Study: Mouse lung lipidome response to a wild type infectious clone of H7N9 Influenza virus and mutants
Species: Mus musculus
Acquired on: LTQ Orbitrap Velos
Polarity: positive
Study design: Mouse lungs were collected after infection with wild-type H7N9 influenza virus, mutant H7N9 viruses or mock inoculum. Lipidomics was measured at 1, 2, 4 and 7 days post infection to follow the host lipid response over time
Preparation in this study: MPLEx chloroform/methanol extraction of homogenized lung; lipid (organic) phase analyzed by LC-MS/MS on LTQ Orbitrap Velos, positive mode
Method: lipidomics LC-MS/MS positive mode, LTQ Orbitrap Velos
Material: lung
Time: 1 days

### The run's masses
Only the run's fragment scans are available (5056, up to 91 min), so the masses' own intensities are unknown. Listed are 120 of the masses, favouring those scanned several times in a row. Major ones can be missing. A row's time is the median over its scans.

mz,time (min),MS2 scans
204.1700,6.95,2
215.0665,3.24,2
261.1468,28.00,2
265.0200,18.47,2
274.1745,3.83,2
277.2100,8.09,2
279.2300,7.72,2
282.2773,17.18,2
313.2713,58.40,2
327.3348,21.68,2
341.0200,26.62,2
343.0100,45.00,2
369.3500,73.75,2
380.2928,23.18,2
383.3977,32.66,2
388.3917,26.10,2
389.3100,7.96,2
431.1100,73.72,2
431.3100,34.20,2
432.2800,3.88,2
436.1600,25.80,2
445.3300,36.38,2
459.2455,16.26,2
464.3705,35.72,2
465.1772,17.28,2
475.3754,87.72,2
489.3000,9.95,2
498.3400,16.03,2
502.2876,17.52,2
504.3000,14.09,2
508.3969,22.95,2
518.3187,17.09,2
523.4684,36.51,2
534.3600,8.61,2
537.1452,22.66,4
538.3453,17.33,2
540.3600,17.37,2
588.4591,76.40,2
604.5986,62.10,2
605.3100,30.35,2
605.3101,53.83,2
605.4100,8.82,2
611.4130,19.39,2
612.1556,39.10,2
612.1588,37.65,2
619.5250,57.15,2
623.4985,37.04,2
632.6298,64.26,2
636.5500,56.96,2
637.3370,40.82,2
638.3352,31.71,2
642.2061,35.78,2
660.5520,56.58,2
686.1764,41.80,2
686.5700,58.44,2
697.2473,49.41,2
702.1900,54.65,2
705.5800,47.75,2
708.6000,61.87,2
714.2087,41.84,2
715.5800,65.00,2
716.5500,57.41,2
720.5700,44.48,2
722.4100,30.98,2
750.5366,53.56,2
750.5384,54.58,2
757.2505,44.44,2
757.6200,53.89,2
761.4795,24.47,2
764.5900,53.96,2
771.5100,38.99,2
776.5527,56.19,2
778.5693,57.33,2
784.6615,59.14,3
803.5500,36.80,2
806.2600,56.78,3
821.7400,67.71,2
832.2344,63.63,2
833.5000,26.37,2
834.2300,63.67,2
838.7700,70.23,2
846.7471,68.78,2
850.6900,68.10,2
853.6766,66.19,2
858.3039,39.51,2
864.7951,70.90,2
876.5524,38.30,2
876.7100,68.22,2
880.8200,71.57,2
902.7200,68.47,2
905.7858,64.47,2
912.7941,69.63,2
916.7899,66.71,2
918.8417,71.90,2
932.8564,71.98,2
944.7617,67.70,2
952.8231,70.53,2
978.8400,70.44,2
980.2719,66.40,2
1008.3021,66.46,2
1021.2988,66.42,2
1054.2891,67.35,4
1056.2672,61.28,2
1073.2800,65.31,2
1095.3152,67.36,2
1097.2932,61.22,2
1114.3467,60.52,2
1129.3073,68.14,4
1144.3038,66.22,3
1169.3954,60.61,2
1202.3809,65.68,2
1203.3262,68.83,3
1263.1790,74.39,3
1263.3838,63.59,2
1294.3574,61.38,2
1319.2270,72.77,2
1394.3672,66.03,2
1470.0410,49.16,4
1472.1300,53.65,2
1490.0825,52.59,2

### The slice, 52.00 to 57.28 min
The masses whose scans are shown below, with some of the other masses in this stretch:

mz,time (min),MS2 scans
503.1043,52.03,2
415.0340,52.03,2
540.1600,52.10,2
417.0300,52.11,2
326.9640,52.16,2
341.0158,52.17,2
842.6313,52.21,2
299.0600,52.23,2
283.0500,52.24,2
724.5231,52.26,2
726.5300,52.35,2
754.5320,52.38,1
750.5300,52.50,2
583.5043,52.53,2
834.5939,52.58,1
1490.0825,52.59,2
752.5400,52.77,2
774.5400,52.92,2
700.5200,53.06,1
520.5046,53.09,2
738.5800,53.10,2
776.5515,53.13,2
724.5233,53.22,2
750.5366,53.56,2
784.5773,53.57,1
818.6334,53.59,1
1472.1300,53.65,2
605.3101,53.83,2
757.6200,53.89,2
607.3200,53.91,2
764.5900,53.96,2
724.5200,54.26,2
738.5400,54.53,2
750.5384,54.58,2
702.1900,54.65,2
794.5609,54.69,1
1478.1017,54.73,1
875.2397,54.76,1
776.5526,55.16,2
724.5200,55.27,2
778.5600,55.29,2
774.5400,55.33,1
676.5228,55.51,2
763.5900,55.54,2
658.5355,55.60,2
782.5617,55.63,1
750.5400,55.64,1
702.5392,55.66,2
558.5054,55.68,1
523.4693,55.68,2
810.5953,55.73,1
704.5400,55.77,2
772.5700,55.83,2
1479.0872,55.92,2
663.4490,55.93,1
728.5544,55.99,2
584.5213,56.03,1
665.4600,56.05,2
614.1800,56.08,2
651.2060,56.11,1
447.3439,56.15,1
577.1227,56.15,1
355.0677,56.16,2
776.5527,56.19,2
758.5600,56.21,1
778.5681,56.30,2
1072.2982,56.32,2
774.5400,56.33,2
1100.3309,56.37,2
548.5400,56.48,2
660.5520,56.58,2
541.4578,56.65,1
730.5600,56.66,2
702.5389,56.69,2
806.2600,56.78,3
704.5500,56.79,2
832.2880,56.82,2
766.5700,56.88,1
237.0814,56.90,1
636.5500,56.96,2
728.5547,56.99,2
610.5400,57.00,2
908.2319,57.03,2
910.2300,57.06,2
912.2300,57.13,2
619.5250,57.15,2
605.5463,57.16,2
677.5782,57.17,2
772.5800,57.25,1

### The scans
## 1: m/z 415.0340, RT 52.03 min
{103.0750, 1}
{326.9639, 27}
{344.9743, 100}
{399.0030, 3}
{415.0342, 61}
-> Likely inorganic or metal-containing ion.

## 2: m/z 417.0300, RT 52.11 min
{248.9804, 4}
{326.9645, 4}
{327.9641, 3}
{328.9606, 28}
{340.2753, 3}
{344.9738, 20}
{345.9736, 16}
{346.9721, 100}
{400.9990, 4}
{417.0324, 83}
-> Likely inorganic or metal-containing ion.

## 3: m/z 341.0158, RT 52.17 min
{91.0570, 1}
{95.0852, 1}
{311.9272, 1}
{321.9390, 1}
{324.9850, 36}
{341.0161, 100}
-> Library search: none. Tentative formulas, best first: C14H14ClN2O2S2+ 0.21.

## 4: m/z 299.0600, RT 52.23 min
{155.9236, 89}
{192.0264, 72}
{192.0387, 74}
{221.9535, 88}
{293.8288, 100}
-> Likely inorganic or metal-containing ion.

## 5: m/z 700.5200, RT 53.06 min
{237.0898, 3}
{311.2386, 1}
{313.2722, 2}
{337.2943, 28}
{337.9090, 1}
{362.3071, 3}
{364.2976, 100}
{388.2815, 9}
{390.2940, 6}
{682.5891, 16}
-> Best ion formula, uncertain: C39H75NO7P+. This scan alone may not settle the call.
Peak formulas, by exact mass: m/z 364.2976 C26H38N+

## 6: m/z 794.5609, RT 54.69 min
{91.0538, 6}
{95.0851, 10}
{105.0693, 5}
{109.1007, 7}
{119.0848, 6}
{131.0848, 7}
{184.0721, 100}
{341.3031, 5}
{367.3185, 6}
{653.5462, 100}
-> Ion formula C45H81NO8P+; adduct and structure open. Class: Glycerophospholipids.
Peak formulas, by exact mass: m/z 91.0538 C7H7+ | m/z 95.0851 C7H11+ | m/z 105.0693 C8H9+ | m/z 109.1007 C8H13+ | m/z 119.0848 C9H11+ | m/z 131.0848 C10H11+ | m/z 184.0721 C5H15NO4P+ | m/z 341.3031 C21H41O3+ | m/z 367.3185 C23H43O3+ | m/z 653.5462 C43H73O4+

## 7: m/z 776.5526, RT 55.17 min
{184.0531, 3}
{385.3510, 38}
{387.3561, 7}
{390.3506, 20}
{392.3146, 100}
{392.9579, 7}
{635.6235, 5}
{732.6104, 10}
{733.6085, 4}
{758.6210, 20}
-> Ion formula C45H79NO7P+; adduct and structure open. Class: Glycerophospholipids. This scan alone may not settle the call.
Peak formulas, by exact mass: m/z 392.3146 C24H42NO3+

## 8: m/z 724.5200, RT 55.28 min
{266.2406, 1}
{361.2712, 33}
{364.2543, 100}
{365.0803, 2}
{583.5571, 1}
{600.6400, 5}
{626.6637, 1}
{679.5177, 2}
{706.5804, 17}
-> Best ion formula, uncertain: C41H75NO7P+.

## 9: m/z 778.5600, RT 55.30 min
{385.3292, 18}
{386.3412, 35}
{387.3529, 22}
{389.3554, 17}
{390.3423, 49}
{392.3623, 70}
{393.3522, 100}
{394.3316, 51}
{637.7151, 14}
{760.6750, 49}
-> Best ion formula, uncertain: C45H79NO7P+. The selected precursor is its M+2 isotope peak.

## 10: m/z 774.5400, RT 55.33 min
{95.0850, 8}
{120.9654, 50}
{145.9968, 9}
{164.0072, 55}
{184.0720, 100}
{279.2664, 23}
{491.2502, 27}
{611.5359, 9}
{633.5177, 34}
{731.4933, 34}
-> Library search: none. No confident formula. Low-mass fragments fit 95.0850 C7H11+.

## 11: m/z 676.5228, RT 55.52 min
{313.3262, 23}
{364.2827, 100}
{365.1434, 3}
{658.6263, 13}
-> Ion C37H75NO7P+, likely [M+H]+ of C37H74NO7P; structure open. This scan alone may not settle the call.
Peak formulas, by exact mass: m/z 364.2827 C22H38NO3+

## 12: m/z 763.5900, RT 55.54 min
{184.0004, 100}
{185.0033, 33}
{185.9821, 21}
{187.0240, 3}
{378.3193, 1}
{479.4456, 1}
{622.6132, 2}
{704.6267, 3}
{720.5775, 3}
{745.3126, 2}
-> A weak lead: PE 36:1, C41H80NO8P, [M+NH4]+.
Peak formulas, by exact mass: m/z 184.0004 C3H7NO6P+ | m/z 185.9821 C5H3N2O4P+•

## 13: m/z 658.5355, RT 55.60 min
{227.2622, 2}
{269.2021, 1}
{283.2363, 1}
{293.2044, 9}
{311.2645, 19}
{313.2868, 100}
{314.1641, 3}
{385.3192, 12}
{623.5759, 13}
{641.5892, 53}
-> Best ion formula, uncertain: C41H72NO5+.
Peak formulas, by exact mass: m/z 313.2868 C23H37+

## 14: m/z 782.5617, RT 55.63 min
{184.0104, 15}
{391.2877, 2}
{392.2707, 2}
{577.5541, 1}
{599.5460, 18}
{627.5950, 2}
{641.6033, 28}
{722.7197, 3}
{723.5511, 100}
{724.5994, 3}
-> Likely the lipid PC 34:1 (C42H82NO8P, [M+Na]+). This scan alone may not settle the call.
Peak formulas, by exact mass: m/z 641.6033 C40H81O5+

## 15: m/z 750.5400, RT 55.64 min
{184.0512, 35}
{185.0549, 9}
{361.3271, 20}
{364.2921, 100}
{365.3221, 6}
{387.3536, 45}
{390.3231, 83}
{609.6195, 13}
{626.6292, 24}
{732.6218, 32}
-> Best ion formula, uncertain: C43H77NO7P+. This scan alone may not settle the call.

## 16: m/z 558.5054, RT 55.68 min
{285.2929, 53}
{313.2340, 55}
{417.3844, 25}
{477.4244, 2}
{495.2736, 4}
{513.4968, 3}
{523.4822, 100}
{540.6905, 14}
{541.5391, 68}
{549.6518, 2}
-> Best ion formula, uncertain: C33H68NO5+. This scan alone may not settle the call. Much of the strong signal is not assigned to this ion.

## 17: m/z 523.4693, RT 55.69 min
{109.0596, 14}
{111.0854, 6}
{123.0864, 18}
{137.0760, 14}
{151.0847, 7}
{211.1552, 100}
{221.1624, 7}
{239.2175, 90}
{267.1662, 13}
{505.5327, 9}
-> Ion formula C33H63O4+; adduct and structure open. This scan alone may not settle the call.

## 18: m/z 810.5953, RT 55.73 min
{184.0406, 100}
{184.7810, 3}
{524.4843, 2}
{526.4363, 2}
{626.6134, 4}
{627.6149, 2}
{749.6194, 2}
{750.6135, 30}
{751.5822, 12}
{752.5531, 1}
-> Ion formula C46H85NO8P+; adduct and structure open.

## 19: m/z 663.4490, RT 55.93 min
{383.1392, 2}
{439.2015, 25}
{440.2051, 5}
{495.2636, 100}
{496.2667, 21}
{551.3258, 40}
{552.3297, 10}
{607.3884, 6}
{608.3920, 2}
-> [M+H]+ of C42H63O4P, probably Tris(2,4-di-tert-butylphenyl)phosphate, CC(C)(C)c1ccc(OP(=O)(Oc2ccc(C(C)(C)C)cc2C(C)(C)C)Oc2ccc(C(C)(C)C)cc2C(C)(C)C)c(C(C)(C)C)c1. Class: Organic phosphoric acids and derivatives.
Peak formulas, by exact mass: m/z 439.2015 C26H32O4P+ | m/z 495.2636 C30H40O4P+ | m/z 551.3258 C34H48O4P+ | m/z 607.3884 C38H56O4P+ loss of C4H8
Possible structures for C42H63O4P [M+H]+ (probability): 84% Tris(2,4-di-tert-butylphenyl)phosphate, CC(C)(C)c1ccc(OP(=O)(Oc2ccc(C(C)(C)C)cc2C(C)(C)C)Oc2ccc(C(C)(C)C)cc2C(C)(C)C)c(C(C)(C)C)c1 | 16% not listed

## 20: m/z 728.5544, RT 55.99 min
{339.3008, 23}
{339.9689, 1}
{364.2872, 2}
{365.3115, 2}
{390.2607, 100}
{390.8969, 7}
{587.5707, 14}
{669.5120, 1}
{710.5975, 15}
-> Ion C41H79NO7P+, likely [M+H]+ of C41H78NO7P; structure open. This scan alone may not settle the call.
Peak formulas, by exact mass: m/z 390.2607 C23H36NO4+ | m/z 587.5707 C40H75O2+

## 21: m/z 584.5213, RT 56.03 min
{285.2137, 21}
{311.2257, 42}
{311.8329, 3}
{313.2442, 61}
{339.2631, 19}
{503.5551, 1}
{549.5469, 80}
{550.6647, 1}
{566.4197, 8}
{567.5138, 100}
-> Best ion formula, uncertain: C35H70NO5+. This scan alone may not settle the call. Much of the strong signal is not assigned to this ion.

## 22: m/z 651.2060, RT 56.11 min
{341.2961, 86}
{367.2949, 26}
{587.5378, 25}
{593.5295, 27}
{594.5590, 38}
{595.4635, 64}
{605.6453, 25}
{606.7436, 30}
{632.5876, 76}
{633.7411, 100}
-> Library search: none. No confident formula.

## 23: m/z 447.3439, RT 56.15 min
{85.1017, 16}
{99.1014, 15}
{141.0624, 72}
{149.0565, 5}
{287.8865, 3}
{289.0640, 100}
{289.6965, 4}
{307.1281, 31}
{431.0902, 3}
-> Best ion formula, uncertain: C28H47O4+. Much of the strong signal is not assigned to this ion.

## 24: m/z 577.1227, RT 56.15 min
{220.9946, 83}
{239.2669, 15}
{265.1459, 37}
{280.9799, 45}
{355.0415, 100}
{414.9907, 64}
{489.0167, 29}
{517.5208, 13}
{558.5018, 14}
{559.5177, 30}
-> Likely siloxane background ion. This scan alone may not settle the call.

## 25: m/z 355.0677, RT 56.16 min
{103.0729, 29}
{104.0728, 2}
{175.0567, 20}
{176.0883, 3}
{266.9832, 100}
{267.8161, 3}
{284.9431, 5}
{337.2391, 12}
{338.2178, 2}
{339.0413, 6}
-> Likely siloxane background ion. This scan alone may not settle the call.

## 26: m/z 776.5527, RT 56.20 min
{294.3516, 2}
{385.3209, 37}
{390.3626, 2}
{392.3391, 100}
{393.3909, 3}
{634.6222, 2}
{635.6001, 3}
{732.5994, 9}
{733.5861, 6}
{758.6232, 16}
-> Ion formula C45H79NO7P+; adduct and structure open. This scan alone may not settle the call.

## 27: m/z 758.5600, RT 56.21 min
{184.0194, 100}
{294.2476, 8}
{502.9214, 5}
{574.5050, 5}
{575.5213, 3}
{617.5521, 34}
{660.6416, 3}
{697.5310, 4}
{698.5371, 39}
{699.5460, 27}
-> Best ion formula, uncertain: C40H82NNaO8P+. This ion alone may not settle the call.

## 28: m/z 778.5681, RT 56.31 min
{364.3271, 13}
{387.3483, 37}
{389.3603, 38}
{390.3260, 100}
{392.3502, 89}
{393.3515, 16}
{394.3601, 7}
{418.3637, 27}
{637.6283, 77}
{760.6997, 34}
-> Ion formula C45H81NO7P+; adduct and structure open. This scan alone may not settle the call.
Peak formulas, by exact mass: m/z 387.3483 C26H45NO+• | m/z 389.3603 C23H49O4+ | m/z 392.3502 C25H46NO2+

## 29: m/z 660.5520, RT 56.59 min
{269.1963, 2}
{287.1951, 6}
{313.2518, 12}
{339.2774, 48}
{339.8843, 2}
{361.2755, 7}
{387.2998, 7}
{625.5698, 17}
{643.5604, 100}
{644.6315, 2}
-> Best ion formula, uncertain: C41H74NO5+. This scan alone may not settle the call. Much of the strong signal is not assigned to this ion.

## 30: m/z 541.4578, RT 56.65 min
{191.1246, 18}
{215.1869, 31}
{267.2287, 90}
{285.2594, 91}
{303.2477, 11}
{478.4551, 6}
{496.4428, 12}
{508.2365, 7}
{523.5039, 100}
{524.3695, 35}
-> Ion formula C36H61O3+; adduct and structure open. This scan alone may not settle the call. Much of the strong signal is not assigned to this ion.

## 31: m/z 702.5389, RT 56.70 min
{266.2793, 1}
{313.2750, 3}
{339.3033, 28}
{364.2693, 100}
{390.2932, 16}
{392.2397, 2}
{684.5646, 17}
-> Best ion formula, uncertain: C39H77NO7P+.

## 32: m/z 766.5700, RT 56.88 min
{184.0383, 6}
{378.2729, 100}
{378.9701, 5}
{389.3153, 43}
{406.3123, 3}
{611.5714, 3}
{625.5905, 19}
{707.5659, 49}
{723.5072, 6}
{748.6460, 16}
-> Best ion formula, uncertain: C44H81NO7P+.
Peak formulas, by exact mass: m/z 184.0383 C11H6NO2+ | m/z 378.2729 C23H38O4+• | m/z 389.3153 C22H46O3P+ | m/z 625.5905 C43H77O2+

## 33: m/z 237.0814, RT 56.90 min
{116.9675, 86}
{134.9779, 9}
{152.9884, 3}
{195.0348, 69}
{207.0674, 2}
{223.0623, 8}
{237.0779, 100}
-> Likely inorganic or metal-containing ion.

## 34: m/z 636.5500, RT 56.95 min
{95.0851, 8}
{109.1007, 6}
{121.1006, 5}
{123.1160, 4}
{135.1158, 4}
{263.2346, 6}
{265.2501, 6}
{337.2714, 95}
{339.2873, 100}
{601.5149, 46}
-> diacylglycerol; DG 18:1_18:2; C39H70O5; [M+NH4]+. Chain lengths come from the fragments; sn-positions and double-bond positions are open.
Peak formulas, by exact mass: m/z 95.0851 C7H11+ | m/z 109.1007 C8H13+ | m/z 121.1006 C9H13+ | m/z 123.1160 C9H15+ | m/z 135.1158 C10H15+ | m/z 263.2346 C18H31O+ | m/z 265.2501 C18H33O+ | m/z 337.2714 C21H37O3+ | m/z 339.2873 C21H39O3+ | m/z 601.5149 C39H69O4+ loss of H2O + NH3

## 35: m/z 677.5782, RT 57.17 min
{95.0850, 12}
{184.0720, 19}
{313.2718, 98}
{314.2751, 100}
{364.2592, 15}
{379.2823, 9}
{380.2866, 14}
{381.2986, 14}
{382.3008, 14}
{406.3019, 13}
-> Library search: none. No confident formula. Low-mass fragments fit 95.0850 C7H11+.

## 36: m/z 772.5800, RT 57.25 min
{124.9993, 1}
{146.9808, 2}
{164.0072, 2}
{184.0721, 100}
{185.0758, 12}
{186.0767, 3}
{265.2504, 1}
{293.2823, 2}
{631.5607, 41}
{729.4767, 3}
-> Ion formula C43H83NO8P+; adduct and structure open.
Peak formulas, by exact mass: m/z 184.0721 C5H15NO4P+ | m/z 631.5607 C41H75O4+

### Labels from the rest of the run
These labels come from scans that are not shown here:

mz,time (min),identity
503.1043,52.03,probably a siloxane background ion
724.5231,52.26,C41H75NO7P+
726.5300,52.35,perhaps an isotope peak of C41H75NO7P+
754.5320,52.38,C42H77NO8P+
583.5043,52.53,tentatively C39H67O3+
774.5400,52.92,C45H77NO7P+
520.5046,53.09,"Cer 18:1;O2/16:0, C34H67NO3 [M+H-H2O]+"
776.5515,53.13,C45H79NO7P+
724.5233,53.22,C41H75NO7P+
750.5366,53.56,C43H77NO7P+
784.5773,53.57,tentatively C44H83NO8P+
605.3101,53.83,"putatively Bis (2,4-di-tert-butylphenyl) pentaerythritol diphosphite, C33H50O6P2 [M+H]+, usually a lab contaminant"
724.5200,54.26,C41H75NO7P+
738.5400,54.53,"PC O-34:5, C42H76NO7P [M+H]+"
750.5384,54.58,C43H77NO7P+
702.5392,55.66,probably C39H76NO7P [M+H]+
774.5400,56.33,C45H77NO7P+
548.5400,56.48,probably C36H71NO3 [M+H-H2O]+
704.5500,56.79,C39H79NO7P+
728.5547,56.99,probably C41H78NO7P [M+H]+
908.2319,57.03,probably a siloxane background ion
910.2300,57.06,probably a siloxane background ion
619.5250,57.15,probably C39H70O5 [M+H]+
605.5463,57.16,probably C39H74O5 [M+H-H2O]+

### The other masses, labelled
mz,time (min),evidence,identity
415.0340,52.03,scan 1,probably an inorganic or metal-containing ion
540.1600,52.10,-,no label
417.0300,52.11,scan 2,probably an inorganic or metal-containing ion
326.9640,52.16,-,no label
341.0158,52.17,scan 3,no label
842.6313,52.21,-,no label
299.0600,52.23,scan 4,probably an inorganic or metal-containing ion
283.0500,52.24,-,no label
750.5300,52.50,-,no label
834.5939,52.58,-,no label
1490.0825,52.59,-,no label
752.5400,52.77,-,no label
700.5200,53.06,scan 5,tentatively C39H75NO7P+
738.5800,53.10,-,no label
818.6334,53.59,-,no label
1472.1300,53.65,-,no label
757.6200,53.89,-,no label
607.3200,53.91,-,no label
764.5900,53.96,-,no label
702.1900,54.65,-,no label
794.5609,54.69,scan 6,C45H81NO8P+
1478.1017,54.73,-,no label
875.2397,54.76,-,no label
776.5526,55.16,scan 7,probably C45H79NO7P+
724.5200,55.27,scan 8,tentatively C41H75NO7P+
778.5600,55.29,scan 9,perhaps an isotope peak of C45H79NO7P+
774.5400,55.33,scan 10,no label
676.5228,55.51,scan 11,probably C37H74NO7P [M+H]+
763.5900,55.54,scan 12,"tentatively PE 36:1, C41H80NO8P [M+NH4]+"
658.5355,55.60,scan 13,tentatively C41H72NO5+
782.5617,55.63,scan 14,"likely PC 34:1, C42H82NO8P [M+Na]+"
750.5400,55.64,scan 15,tentatively C43H77NO7P+
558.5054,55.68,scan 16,tentatively C33H68NO5+ (the spectrum may be mixed)
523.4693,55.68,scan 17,probably C33H63O4+
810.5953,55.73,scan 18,probably C46H85NO8P+
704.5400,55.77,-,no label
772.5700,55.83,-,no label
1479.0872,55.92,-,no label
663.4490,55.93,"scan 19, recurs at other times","likely Tris(2,4-di-tert-butylphenyl)phosphate, C42H63O4P [M+H]+, usually a lab contaminant (perhaps background, or a peak's tail)"
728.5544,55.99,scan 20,probably C41H78NO7P [M+H]+
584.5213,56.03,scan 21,tentatively C35H70NO5+ (the spectrum may be mixed)
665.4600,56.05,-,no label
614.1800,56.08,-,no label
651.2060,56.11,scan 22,no label
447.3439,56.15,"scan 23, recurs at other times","tentatively C28H47O4+ (the spectrum may be mixed) (perhaps background, or a peak's tail)"
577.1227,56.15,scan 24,probably a siloxane background ion
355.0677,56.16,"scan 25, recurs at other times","probably a siloxane background ion (perhaps background, or a peak's tail)"
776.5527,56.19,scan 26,probably C45H79NO7P+
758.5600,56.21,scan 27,tentatively C40H82NNaO8P+
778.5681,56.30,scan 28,probably C45H81NO7P+
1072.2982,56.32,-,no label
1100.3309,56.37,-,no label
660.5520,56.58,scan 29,tentatively C41H74NO5+ (the spectrum may be mixed)
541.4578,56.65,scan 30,probably C36H61O3+ (the spectrum may be mixed)
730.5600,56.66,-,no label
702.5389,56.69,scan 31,tentatively C39H77NO7P+
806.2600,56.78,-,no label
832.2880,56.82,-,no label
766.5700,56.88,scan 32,tentatively C44H81NO7P+
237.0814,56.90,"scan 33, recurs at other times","probably an inorganic or metal-containing ion (perhaps background, or a peak's tail)"
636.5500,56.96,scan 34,"DG 18:1_18:2, C39H70O5 [M+NH4]+"
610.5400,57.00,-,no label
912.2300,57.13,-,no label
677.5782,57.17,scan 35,no label
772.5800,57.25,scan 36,C43H83NO8P+